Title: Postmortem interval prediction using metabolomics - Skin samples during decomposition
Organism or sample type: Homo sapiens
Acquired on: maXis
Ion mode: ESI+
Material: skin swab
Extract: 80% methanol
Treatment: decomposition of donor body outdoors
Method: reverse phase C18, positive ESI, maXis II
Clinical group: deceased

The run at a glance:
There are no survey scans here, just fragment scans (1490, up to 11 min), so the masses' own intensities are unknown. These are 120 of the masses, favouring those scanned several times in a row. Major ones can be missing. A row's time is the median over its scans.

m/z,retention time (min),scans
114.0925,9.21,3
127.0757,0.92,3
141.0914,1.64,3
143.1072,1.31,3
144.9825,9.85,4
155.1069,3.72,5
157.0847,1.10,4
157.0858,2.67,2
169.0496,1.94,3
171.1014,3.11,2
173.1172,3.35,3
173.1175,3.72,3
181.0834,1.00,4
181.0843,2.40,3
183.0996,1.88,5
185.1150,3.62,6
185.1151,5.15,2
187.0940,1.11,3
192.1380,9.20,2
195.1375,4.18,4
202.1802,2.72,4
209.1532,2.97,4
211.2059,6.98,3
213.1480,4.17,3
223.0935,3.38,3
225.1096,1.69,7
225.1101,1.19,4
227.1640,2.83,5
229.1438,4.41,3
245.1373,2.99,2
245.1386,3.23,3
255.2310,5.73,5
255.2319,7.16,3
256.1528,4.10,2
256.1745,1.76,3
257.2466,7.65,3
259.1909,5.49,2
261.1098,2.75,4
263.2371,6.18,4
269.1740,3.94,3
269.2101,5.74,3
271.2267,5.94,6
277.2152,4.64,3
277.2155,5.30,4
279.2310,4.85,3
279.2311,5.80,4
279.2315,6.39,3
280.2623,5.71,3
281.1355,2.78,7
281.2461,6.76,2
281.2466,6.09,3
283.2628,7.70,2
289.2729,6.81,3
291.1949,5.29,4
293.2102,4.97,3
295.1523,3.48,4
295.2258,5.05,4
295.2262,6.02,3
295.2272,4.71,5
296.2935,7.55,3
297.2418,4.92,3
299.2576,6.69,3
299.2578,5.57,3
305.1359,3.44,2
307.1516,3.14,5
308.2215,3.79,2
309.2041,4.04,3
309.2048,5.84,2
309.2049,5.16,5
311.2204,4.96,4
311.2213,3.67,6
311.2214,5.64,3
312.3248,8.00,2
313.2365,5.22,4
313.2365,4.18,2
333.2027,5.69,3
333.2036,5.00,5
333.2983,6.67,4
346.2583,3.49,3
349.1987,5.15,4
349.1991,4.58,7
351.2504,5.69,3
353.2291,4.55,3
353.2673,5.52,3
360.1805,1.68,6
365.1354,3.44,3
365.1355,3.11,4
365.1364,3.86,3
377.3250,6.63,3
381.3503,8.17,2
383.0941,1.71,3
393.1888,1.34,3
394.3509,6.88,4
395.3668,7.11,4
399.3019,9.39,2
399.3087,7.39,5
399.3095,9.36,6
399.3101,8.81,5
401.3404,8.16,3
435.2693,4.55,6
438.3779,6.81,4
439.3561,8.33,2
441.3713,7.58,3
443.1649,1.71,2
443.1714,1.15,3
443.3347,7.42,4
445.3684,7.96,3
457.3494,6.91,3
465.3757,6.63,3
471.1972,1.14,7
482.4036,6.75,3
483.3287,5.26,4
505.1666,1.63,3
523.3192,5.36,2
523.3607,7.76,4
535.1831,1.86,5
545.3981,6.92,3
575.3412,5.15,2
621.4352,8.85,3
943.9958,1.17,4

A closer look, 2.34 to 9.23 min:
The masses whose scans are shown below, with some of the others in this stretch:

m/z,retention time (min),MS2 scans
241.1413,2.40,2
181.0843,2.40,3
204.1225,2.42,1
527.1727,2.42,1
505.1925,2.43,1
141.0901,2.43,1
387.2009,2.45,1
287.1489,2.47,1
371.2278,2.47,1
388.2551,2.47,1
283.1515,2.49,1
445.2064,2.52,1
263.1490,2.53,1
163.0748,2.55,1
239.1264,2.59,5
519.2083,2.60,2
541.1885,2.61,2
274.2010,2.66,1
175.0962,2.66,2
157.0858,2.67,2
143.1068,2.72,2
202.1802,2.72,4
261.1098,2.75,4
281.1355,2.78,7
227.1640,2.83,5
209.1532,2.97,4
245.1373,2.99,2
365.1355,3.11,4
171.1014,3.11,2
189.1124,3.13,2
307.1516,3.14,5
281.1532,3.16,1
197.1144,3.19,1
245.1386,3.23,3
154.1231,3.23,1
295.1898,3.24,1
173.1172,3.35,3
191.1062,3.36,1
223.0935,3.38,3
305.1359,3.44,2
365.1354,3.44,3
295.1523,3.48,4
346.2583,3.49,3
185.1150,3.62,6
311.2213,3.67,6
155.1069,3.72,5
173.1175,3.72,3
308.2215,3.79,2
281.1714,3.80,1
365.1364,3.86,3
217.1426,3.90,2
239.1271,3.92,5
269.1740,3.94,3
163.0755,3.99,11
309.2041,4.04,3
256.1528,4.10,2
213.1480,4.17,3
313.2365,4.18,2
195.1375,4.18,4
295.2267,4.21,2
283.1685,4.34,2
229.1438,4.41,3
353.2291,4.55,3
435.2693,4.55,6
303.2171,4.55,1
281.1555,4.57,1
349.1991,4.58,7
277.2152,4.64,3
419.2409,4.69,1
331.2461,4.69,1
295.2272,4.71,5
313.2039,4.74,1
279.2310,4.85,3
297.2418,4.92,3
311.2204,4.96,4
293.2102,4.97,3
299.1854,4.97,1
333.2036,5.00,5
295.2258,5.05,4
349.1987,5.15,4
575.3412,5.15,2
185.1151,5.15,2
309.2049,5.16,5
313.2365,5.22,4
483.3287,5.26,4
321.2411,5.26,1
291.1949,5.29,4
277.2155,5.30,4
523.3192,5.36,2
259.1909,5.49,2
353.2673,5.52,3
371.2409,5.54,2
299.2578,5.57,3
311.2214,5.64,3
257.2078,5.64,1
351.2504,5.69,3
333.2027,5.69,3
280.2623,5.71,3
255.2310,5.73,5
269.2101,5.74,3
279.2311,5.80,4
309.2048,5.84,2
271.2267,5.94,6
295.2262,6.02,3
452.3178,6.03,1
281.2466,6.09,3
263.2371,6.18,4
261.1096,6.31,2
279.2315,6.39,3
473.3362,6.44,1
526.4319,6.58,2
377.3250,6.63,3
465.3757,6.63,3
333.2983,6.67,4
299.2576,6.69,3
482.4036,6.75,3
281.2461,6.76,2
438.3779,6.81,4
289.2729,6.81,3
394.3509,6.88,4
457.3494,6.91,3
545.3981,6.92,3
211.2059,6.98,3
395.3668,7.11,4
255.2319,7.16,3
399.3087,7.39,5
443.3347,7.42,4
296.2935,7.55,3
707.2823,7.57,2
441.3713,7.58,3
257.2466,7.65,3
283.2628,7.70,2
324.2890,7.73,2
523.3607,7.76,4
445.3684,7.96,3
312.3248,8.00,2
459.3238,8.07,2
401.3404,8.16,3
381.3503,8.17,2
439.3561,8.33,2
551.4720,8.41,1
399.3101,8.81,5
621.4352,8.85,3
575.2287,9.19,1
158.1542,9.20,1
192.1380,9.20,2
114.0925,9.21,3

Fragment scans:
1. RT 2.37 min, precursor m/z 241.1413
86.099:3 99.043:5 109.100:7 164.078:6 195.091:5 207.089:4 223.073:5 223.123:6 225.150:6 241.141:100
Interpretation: Mass differences fit C5H8O4 to 109.100.

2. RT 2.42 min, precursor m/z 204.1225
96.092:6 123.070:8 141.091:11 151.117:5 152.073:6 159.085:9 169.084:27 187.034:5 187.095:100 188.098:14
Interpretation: Likely formula C9H14O4 ([M+NH4]+, ion C9H18NO4+). This scan alone may not settle the call.
Peaks: m/z 141.091 C8H13O2+ (CH5NO2 lost); m/z 187.095 C9H15O4+ (NH3 lost)

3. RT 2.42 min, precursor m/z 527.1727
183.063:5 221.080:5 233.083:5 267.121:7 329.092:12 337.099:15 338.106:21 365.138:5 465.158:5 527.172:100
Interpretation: Ion formula probably C22H32NaO13+. Another ion of the same compound would help confirm this.
Peaks: m/z 183.063 C7H12NaO4+; m/z 233.083 C13H13O4+; m/z 337.099 C9H21O13+ (C13H11Na lost); m/z 527.172 C22H32NaO13+ precursor

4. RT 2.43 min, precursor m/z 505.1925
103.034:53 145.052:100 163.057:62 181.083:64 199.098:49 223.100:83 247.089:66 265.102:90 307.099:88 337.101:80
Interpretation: Ion formula probably C22H33O13+. This scan alone may not settle the call.

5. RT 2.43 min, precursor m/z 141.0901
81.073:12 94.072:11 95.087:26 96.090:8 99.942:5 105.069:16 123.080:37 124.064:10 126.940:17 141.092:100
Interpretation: Likely formula C8H12O2 ([M+H]+, ion C8H13O2+).
Peaks: m/z 95.087 C7H11+ (CH2O2 lost); m/z 105.069 C8H9+ (2 H2O lost); m/z 123.080 C8H11O+ (H2O lost); m/z 141.092 C8H13O2+ precursor

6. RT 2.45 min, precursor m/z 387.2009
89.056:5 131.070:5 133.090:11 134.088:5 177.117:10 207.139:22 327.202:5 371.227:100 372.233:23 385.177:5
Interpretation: Ion formula probably C19H31O8+. This scan alone may not settle the call. Some main peaks are unassigned, so the spectrum may be mixed.

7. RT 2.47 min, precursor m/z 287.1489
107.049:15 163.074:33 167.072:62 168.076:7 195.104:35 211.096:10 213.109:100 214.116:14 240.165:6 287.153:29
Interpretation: The ion is C14H23O6+.

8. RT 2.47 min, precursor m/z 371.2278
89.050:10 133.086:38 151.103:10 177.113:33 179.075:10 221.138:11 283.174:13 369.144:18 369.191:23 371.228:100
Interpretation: The ion is C16H35O9+. This scan alone may not settle the call.

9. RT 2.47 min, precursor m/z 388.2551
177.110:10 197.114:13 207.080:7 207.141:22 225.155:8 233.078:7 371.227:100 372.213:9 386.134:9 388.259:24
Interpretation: Likely Octaethylene glycol, OCCOCCOCCOCCOCCOCCOCCOCCO (C16H34O9, [M+NH4]+). This scan alone may not settle the call.
Peaks: m/z 177.110 C8H17O4+ from *CCOCCOCCOCCO; m/z 371.227 C16H35O9+ (NH3 lost)
Chance of each structure for C16H34O9 [M+NH4]+: 0.79 Octaethylene glycol, OCCOCCOCCOCCOCCOCCOCCOCCO; 0.21 not listed

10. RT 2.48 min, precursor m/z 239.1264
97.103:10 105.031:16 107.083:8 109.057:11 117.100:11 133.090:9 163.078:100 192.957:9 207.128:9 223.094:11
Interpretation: The ion is C13H19O4+. This scan alone may not settle the call. Some main peaks are unassigned, so the spectrum may be mixed.

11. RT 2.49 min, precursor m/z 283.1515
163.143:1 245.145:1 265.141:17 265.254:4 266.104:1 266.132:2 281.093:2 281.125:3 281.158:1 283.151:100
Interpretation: Ion formula probably C15H23O5+. This scan alone may not settle the call.
Peaks: m/z 265.141 C15H21O4+ (H2O lost); m/z 283.151 C15H23O5+ precursor

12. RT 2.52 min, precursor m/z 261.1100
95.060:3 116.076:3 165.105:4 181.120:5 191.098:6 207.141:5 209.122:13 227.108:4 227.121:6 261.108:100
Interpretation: Ion formula probably C13H18NaO4+. Another ion of the same compound would help confirm this.

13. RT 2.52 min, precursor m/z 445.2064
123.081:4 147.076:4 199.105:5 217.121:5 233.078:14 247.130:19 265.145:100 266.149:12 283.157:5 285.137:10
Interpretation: Likely formula C21H32O10 ([M+H]+, ion C21H33O10+).
Peaks: m/z 123.081 C8H11O+; m/z 217.121 C14H17O2+; m/z 265.145 C15H21O4+ (C6H12O6 lost); m/z 283.157 C15H23O5+ (C6H10O5 lost)
Chance of each structure for C21H32O10 [M+H]+: 0.21 dihydrophaseic acid 4-O-glucoside, CC(C=CC1(O)C2(C)COC1(C)CC(OC1OC(CO)C(O)C(O)C1O)C2)=CC(=O)O; 0.79 not listed

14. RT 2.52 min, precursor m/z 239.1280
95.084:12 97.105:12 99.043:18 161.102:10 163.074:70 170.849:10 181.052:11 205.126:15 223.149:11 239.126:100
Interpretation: Ion formula probably C13H19O4+. This scan alone may not settle the call.

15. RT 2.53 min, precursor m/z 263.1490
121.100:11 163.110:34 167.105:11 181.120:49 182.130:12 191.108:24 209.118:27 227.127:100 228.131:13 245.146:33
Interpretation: Likely formula C12H22O6 ([M+H]+, ion C12H23O6+).
Peaks: m/z 121.100 C9H13+; m/z 163.110 C11H15O+; m/z 167.105 C10H15O2+; m/z 181.120 C11H17O2+; m/z 191.108 C12H15O2+; m/z 209.118 C12H17O3+ (3 H2O lost); m/z 227.127 C12H19O4+ (2 H2O lost)
Chance of each structure for C12H22O6 [M+H]+: 0.08 6,7-dihydroxydodecanedioic acid, O=C(O)CCCCC(O)C(O)CCCCC(=O)O; 0.05 O=C(O)CCCCCCC(O)CC(O)CC(=O)O (in silico); 0.04 2-oxo-5,8,12-trihydroxy-dodecanoic acid, O=C(O)C(=O)CCC(O)CCC(O)CCCCO; 0.83 not listed

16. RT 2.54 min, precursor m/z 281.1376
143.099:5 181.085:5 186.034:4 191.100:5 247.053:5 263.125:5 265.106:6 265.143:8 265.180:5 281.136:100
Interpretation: Ion formula probably C15H21O5+.

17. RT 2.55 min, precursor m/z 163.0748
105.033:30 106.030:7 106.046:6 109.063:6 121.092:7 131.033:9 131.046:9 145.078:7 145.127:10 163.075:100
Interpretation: Ion formula probably C10H11O2+.

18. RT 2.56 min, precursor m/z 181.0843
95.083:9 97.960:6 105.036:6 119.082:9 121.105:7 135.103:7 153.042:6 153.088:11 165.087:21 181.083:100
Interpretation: Mass differences fit C3H2O3 to 95.083.

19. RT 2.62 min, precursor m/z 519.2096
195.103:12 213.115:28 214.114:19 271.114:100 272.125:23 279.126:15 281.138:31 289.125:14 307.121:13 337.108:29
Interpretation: Likely formula C23H34O13 ([M+H]+, ion C23H35O13+). This scan alone may not settle the call.
Peaks: m/z 195.103 C11H15O3+; m/z 271.114 C20H15O+; m/z 281.138 C15H21O5+; m/z 307.121 C16H19O6+
Chance of each structure for C23H34O13 [M+H]+: 0.13 COc1cc(CCCO)cc(OC)c1OC1OC(COC(=O)CC(C)(O)CC(=O)O)C(O)C(O)C1O (in silico); 0.87 not listed

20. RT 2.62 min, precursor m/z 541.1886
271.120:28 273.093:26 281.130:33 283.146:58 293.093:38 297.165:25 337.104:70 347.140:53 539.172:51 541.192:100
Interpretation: Comes out with scan 19, and the two masses fit one molecule, C23H34O13, as [M+H]+ there and [M+Na]+ here. That would make the ion C23H34NaO13+.
Peaks: m/z 271.120 C13H19O6+; m/z 337.104 C20H17O5+; m/z 541.192 C23H34NaO13+ precursor

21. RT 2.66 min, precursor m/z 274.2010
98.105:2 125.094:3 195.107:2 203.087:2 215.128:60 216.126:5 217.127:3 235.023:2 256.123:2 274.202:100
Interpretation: Ranked ion formulas (unconfirmed): C14H28NO4+, score 0.11. Mass differences fit C3H9N to 215.128.

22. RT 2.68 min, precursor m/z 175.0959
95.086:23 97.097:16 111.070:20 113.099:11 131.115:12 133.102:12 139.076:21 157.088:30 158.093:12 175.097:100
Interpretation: Ion formula probably C8H15O4+.
Peaks: m/z 95.086 C7H11+ (CH4O4 lost); m/z 139.076 C8H11O2+ (2 H2O lost); m/z 157.088 C8H13O3+ (H2O lost); m/z 175.097 C8H15O4+ precursor
Chance of each structure for C8H14O4 [M+H]+: 0.09 4-(1-hydroxyethyl)-5-propyl-1,3-dioxolan-2-one, CCCC1OC(=O)OC1C(C)O; 0.06 4-(5-hydroxypentyl)-1,3-dioxolan-2-one, O=C1OCC(CCCCCO)O1; 0.85 not listed

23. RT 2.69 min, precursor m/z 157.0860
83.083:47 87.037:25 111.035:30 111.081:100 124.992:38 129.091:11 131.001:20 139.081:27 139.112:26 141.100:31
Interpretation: Likely formula C8H12O3 ([M+H]+, ion C8H13O3+).

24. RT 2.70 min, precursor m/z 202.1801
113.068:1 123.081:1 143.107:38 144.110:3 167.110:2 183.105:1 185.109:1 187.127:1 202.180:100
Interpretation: The ion is C11H24NO2+. This scan alone may not settle the call.
Peaks: m/z 143.107 C8H15O2+ (C3H9N lost); m/z 202.180 C11H24NO2+ precursor
Chance of each structure for C11H24NO2 [M]+: 0.08 Hexanoylcholine, CCCCCC(=O)OCC[N+](C)(C)C; 0.03 2-(2,3-dimethylbutanoyloxy)ethyl-trimethylazanium, CC(C)C(C)C(=O)OCC[N+](C)(C)C; 0.89 not listed

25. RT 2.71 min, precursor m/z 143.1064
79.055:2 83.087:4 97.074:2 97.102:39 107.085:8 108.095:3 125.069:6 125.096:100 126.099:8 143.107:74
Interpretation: The ion is C8H15O2+.
Peaks: m/z 97.102 C7H13+ (CH2O2 lost); m/z 107.085 C8H11+ (2 H2O lost); m/z 125.096 C8H13O+ (H2O lost); m/z 143.107 C8H15O2+ precursor

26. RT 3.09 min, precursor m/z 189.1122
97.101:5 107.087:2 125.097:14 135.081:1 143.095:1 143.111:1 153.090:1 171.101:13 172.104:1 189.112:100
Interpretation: [M+H]+ of Azelaic acid (C9H16O4); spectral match. O=C(O)CCCCCCCC(=O)O Isomers are not excluded.
Peaks: m/z 97.101 C7H13+ (C2H4O4 lost); m/z 107.087 C8H11+; m/z 125.097 C8H13O+ (CH2O2 + H2O lost); m/z 135.081 C9H11O+ (3 H2O lost); m/z 153.090 C9H13O2+ (2 H2O lost); m/z 171.101 C9H15O3+ (H2O lost); m/z 189.112 C9H17O4+ precursor

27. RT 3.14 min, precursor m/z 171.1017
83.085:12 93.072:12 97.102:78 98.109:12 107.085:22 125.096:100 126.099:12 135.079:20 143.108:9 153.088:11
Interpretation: Comes out with scan 26, and the two masses fit one molecule, C9H16O4, as [M+H]+ there and [M+H-H2O]+ here. The ion is then C9H15O3+.
Peaks: m/z 83.085 C6H11+ (C3H4O3 lost); m/z 93.072 C7H9+ (C2H6O3 lost); m/z 97.102 C7H13+ (C2H2O3 lost); m/z 107.085 C8H11+ (CH2O2 + H2O lost); m/z 125.096 C8H13O+ (CH2O2 lost); m/z 135.079 C9H11O+ (2 H2O lost); m/z 143.108 C8H15O2+ (CO lost)

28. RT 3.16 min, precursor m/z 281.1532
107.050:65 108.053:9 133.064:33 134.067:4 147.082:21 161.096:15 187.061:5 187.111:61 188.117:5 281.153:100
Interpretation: The ion is C19H21O2+.
Peaks: m/z 107.050 C7H7O+ (C12H14O lost); m/z 133.064 C9H9O+ (C10H12O lost); m/z 147.082 C10H11O+ (C9H10O lost); m/z 161.096 C11H13O+ (C8H8O lost); m/z 187.111 C13H15O+ (C6H6O lost); m/z 281.153 C19H21O2+ precursor

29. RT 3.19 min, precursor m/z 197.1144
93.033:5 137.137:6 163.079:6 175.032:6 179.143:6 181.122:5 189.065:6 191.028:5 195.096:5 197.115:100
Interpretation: Ion formula probably C11H17O3+. This scan alone may not settle the call.

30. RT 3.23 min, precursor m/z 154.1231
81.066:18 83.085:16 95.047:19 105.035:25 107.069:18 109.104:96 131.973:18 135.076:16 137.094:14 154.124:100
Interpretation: Ion formula probably C9H16NO+. Some main peaks are unassigned, so the spectrum may be mixed.

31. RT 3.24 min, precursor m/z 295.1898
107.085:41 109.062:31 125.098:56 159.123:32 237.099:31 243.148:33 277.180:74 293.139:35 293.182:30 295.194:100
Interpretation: Ion formula probably C17H27O4+. Some main peaks are unassigned, so the spectrum may be mixed.

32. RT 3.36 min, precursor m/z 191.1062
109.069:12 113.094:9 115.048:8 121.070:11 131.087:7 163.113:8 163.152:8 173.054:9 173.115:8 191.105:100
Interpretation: Ion formula probably C12H15O2+. This scan alone may not settle the call.

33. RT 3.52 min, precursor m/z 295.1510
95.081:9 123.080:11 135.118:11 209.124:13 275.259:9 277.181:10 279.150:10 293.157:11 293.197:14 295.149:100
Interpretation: Ion formula probably C14H24NaO5+. Another ion of the same compound would help confirm this.

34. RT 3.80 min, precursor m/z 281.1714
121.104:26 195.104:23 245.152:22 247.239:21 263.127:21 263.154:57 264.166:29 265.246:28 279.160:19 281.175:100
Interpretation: Ion formula probably C16H25O4+. This scan alone may not settle the call. Some main peaks are unassigned, so the spectrum may be mixed.

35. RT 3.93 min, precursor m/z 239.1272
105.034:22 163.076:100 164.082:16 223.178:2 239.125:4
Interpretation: Likely formula C13H18O4 ([M+H]+, ion C13H19O4+). Likely class: Benzene and substituted derivatives.
Peaks: m/z 105.034 C7H5O+ (C6H14O3 lost); m/z 163.076 C10H11O2+ (C3H8O2 lost)

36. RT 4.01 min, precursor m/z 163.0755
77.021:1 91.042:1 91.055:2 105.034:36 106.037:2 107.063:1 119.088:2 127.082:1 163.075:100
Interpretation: The ion is C10H11O2+. May be an in-source fragment.
Peaks: m/z 91.055 C7H7+ (C3H4O2 lost); m/z 105.034 C7H5O+ (C3H6O lost); m/z 163.075 C10H11O2+ precursor

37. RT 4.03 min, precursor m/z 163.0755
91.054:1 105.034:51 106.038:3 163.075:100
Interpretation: The ion is C10H11O2+. May be an in-source fragment.
Peaks: m/z 105.034 C7H5O+ (C3H6O lost); m/z 163.075 C10H11O2+ precursor

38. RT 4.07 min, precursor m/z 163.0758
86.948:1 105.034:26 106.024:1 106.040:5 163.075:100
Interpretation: The ion is C10H11O2+. May be an in-source fragment.
Peaks: m/z 105.034 C7H5O+ (C3H6O lost); m/z 163.075 C10H11O2+ precursor

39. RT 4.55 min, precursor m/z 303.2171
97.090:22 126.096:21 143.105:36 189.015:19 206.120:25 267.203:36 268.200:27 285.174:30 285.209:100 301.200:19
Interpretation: Mass differences fit H2O to 285.209.

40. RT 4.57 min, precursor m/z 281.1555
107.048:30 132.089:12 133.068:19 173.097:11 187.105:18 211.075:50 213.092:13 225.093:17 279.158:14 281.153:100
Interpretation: Ion formula probably C19H21O2+. This scan alone may not settle the call.

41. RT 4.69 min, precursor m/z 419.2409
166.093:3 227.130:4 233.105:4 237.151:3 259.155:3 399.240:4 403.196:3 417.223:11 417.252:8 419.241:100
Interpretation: No annotation.

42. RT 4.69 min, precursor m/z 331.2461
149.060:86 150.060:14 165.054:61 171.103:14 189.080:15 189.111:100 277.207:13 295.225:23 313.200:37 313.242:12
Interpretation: Ion formula probably C18H35O5+.
Peaks: m/z 149.060 C9H9O2+; m/z 171.103 C9H15O3+ (C9H20O2 lost); m/z 189.111 C9H17O4+ (C9H18O lost); m/z 295.225 C18H31O3+ (2 H2O lost)

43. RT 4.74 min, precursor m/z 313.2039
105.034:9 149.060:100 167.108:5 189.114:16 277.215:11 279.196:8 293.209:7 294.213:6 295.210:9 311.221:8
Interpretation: Ranked ion formulas (unconfirmed): C16H30N2O2P+, score 0.20.

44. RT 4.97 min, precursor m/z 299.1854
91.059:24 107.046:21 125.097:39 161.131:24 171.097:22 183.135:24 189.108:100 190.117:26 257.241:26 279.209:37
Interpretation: Unassigned.

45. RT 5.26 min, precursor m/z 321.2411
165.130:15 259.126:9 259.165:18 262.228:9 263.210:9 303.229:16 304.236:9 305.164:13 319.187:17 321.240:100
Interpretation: Ion formula probably C20H33O3+.

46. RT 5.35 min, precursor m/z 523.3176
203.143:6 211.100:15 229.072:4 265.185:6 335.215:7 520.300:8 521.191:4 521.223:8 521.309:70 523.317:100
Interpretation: Ranked ion formulas (unconfirmed): C28H47N2O5S+, score 0.14.

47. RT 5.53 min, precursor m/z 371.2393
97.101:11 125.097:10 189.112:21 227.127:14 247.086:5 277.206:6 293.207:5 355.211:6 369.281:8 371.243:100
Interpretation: Small ions: 97.101 C7H13+.

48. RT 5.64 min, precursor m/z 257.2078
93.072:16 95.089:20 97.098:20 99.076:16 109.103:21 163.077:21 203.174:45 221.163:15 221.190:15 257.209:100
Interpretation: Ion formula probably C15H29O3+. This scan alone may not settle the call.

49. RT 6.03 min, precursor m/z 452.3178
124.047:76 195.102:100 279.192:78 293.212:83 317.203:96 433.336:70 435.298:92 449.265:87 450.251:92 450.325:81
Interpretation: Ion formula probably C22H46NO8+. This scan alone may not settle the call. Some main peaks are unassigned, so the spectrum may be mixed.

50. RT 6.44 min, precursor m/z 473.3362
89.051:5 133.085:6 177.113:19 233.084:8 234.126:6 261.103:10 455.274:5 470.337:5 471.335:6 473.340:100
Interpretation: No confident match or formula.

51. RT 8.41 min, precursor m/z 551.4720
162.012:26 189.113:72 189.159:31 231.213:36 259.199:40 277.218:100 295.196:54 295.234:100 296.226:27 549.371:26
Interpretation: Ion formula probably C34H63O5+. This scan alone may not settle the call. Some main peaks are unassigned, so the spectrum may be mixed.

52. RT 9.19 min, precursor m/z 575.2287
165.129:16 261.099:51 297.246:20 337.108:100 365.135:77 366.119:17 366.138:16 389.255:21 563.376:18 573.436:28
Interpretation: Ion formula probably C31H36NaO9+. This scan alone may not settle the call.
Peaks: m/z 165.129 C11H17O+; m/z 261.099 C11H17O7+

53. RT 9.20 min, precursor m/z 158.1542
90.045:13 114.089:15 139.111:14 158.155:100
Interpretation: Ion formula probably C9H20NO+. This scan alone may not settle the call.

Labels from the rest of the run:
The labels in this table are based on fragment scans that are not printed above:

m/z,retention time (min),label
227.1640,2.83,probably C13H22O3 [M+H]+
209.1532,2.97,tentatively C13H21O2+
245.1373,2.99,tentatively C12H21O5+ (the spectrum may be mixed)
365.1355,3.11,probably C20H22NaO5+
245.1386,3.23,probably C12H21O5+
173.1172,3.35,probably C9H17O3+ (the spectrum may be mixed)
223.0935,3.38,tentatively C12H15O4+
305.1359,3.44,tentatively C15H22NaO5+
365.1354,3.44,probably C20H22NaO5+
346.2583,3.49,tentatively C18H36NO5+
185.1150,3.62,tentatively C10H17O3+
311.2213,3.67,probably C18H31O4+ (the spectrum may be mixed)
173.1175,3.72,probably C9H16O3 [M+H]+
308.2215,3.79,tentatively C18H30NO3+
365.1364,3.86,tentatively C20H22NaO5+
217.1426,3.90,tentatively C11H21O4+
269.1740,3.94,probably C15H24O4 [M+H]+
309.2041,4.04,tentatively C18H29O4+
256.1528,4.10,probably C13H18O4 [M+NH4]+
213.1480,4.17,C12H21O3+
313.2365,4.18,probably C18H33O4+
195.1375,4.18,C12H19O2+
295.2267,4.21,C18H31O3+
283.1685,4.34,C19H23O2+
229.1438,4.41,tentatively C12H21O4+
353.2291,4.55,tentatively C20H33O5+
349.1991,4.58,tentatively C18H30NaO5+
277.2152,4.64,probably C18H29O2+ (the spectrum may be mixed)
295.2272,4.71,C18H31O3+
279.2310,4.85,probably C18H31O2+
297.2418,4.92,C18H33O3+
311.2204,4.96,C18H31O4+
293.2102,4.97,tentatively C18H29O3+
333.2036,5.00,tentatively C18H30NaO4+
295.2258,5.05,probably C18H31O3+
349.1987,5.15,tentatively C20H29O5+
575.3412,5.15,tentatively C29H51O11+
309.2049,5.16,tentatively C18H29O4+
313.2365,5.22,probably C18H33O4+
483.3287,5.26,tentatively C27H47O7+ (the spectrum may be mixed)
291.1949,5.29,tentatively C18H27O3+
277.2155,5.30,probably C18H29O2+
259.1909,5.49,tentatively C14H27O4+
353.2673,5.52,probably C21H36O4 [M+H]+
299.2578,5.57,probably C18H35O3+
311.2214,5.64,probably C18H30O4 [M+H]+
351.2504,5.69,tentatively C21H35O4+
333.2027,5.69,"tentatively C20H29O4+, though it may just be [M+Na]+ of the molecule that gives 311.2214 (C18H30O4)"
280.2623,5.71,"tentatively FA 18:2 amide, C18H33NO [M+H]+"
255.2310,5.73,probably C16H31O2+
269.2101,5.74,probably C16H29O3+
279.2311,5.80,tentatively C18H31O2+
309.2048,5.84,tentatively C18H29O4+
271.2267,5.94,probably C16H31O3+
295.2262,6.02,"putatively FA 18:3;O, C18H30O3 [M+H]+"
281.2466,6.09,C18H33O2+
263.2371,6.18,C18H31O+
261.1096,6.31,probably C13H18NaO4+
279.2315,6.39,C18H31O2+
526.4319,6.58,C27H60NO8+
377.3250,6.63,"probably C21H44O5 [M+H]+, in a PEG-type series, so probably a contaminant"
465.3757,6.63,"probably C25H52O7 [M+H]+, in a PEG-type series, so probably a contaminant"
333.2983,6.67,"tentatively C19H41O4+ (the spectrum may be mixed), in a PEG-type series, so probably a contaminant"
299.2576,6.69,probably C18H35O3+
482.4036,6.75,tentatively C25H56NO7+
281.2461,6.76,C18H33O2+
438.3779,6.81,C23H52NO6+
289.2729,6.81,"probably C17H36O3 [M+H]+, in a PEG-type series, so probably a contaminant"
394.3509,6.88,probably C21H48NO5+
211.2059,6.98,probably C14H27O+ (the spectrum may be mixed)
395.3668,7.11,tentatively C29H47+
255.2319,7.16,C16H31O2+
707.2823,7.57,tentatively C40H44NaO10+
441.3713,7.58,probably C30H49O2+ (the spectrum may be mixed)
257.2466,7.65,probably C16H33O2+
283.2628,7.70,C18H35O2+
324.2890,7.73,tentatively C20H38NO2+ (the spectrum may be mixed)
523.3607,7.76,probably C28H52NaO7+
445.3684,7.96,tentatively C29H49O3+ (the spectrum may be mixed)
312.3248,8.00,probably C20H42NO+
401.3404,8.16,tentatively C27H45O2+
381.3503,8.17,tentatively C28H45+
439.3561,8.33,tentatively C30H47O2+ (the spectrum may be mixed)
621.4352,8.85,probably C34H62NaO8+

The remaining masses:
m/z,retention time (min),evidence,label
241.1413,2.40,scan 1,unknown
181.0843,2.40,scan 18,unknown
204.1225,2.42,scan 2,probably C9H14O4 [M+NH4]+
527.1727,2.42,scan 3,tentatively C22H32NaO13+
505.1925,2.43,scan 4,tentatively C22H33O13+
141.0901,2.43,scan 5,probably C8H12O2 [M+H]+
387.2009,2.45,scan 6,tentatively C19H31O8+ (the spectrum may be mixed)
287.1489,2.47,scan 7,probably C14H23O6+
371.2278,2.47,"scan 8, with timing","probably [M+H]+ of the molecule that gives 388.2551 (likely Octaethylene glycol), usually a lab contaminant"
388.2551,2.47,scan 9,"likely Octaethylene glycol, C16H34O9 [M+NH4]+, usually a lab contaminant"
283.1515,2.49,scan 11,tentatively C15H23O5+
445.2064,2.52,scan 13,probably C21H32O10 [M+H]+
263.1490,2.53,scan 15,probably C12H22O6 [M+H]+
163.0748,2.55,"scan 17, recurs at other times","tentatively C10H11O2+ (perhaps background, or a peak's tail)"
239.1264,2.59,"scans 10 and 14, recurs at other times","probably C13H19O4+ (the spectrum may be mixed) (perhaps background, or a peak's tail)"
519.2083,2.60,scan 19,probably C23H34O13 [M+H]+
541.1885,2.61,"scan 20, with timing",probably [M+Na]+ of the molecule that gives 519.2083 (C23H34O13)
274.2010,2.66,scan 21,unknown
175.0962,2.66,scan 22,tentatively C8H15O4+
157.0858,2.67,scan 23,probably C8H12O3 [M+H]+
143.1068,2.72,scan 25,C8H15O2+
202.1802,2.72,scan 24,probably C11H24NO2+
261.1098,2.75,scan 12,tentatively C13H18NaO4+
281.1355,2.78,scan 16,tentatively C15H21O5+
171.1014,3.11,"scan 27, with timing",probably [M+H-H2O]+ of the molecule that gives 189.1124 (putatively Azelaic acid)
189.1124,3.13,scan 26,"putatively Azelaic acid, C9H16O4 [M+H]+"
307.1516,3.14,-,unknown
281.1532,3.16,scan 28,C19H21O2+
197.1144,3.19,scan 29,tentatively C11H17O3+
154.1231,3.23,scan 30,tentatively C9H16NO+ (the spectrum may be mixed)
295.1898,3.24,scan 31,tentatively C17H27O4+ (the spectrum may be mixed)
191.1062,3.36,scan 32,tentatively C12H15O2+
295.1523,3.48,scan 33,tentatively C14H24NaO5+
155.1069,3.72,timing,probably [M+H-H2O]+ of the molecule that gives 173.1175 (C9H16O3)
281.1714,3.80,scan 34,tentatively C16H25O4+ (the spectrum may be mixed)
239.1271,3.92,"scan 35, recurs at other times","probably C13H18O4 [M+H]+ (perhaps background, or a peak's tail)"
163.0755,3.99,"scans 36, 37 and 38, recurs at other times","C10H11O2+ (perhaps background, or a peak's tail)"
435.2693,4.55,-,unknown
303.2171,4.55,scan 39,unknown
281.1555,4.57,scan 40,tentatively C19H21O2+
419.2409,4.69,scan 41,unknown
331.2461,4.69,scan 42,tentatively C18H35O5+
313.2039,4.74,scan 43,unknown
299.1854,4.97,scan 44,unknown
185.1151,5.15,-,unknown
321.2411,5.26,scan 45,tentatively C20H33O3+
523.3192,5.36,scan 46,unknown
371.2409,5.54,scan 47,unknown
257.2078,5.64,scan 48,tentatively C15H29O3+
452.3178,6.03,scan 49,tentatively C22H46NO8+ (the spectrum may be mixed)
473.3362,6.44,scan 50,unknown
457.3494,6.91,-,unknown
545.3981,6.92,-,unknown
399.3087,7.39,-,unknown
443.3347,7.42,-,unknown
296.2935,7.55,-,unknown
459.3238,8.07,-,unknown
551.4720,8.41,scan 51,tentatively C34H63O5+ (the spectrum may be mixed)
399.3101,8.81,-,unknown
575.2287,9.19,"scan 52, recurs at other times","tentatively C31H36NaO9+ (perhaps background, or a peak's tail)"
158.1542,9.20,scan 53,tentatively C9H20NO+
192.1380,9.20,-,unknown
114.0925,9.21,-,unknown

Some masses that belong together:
- At 2.47 min, 2 masses probably come from one molecule, likely Octaethylene glycol (C16H34O9), usually a lab contaminant: 388.2551 [M+NH4]+ and 371.2278 [M+H]+.
- At 2.60 min, 2 masses probably come from one molecule, C23H34O13: 519.2083 [M+H]+ and 541.1885 [M+Na]+.
- At 3.13 min, 2 masses probably come from one molecule, putatively Azelaic acid (C9H16O4): 189.1124 [M+H]+ and 171.1014 [M+H-H2O]+.
- At 3.72 min, 2 masses probably come from one molecule, C9H16O3: 173.1175 [M+H]+ and 155.1069 [M+H-H2O]+.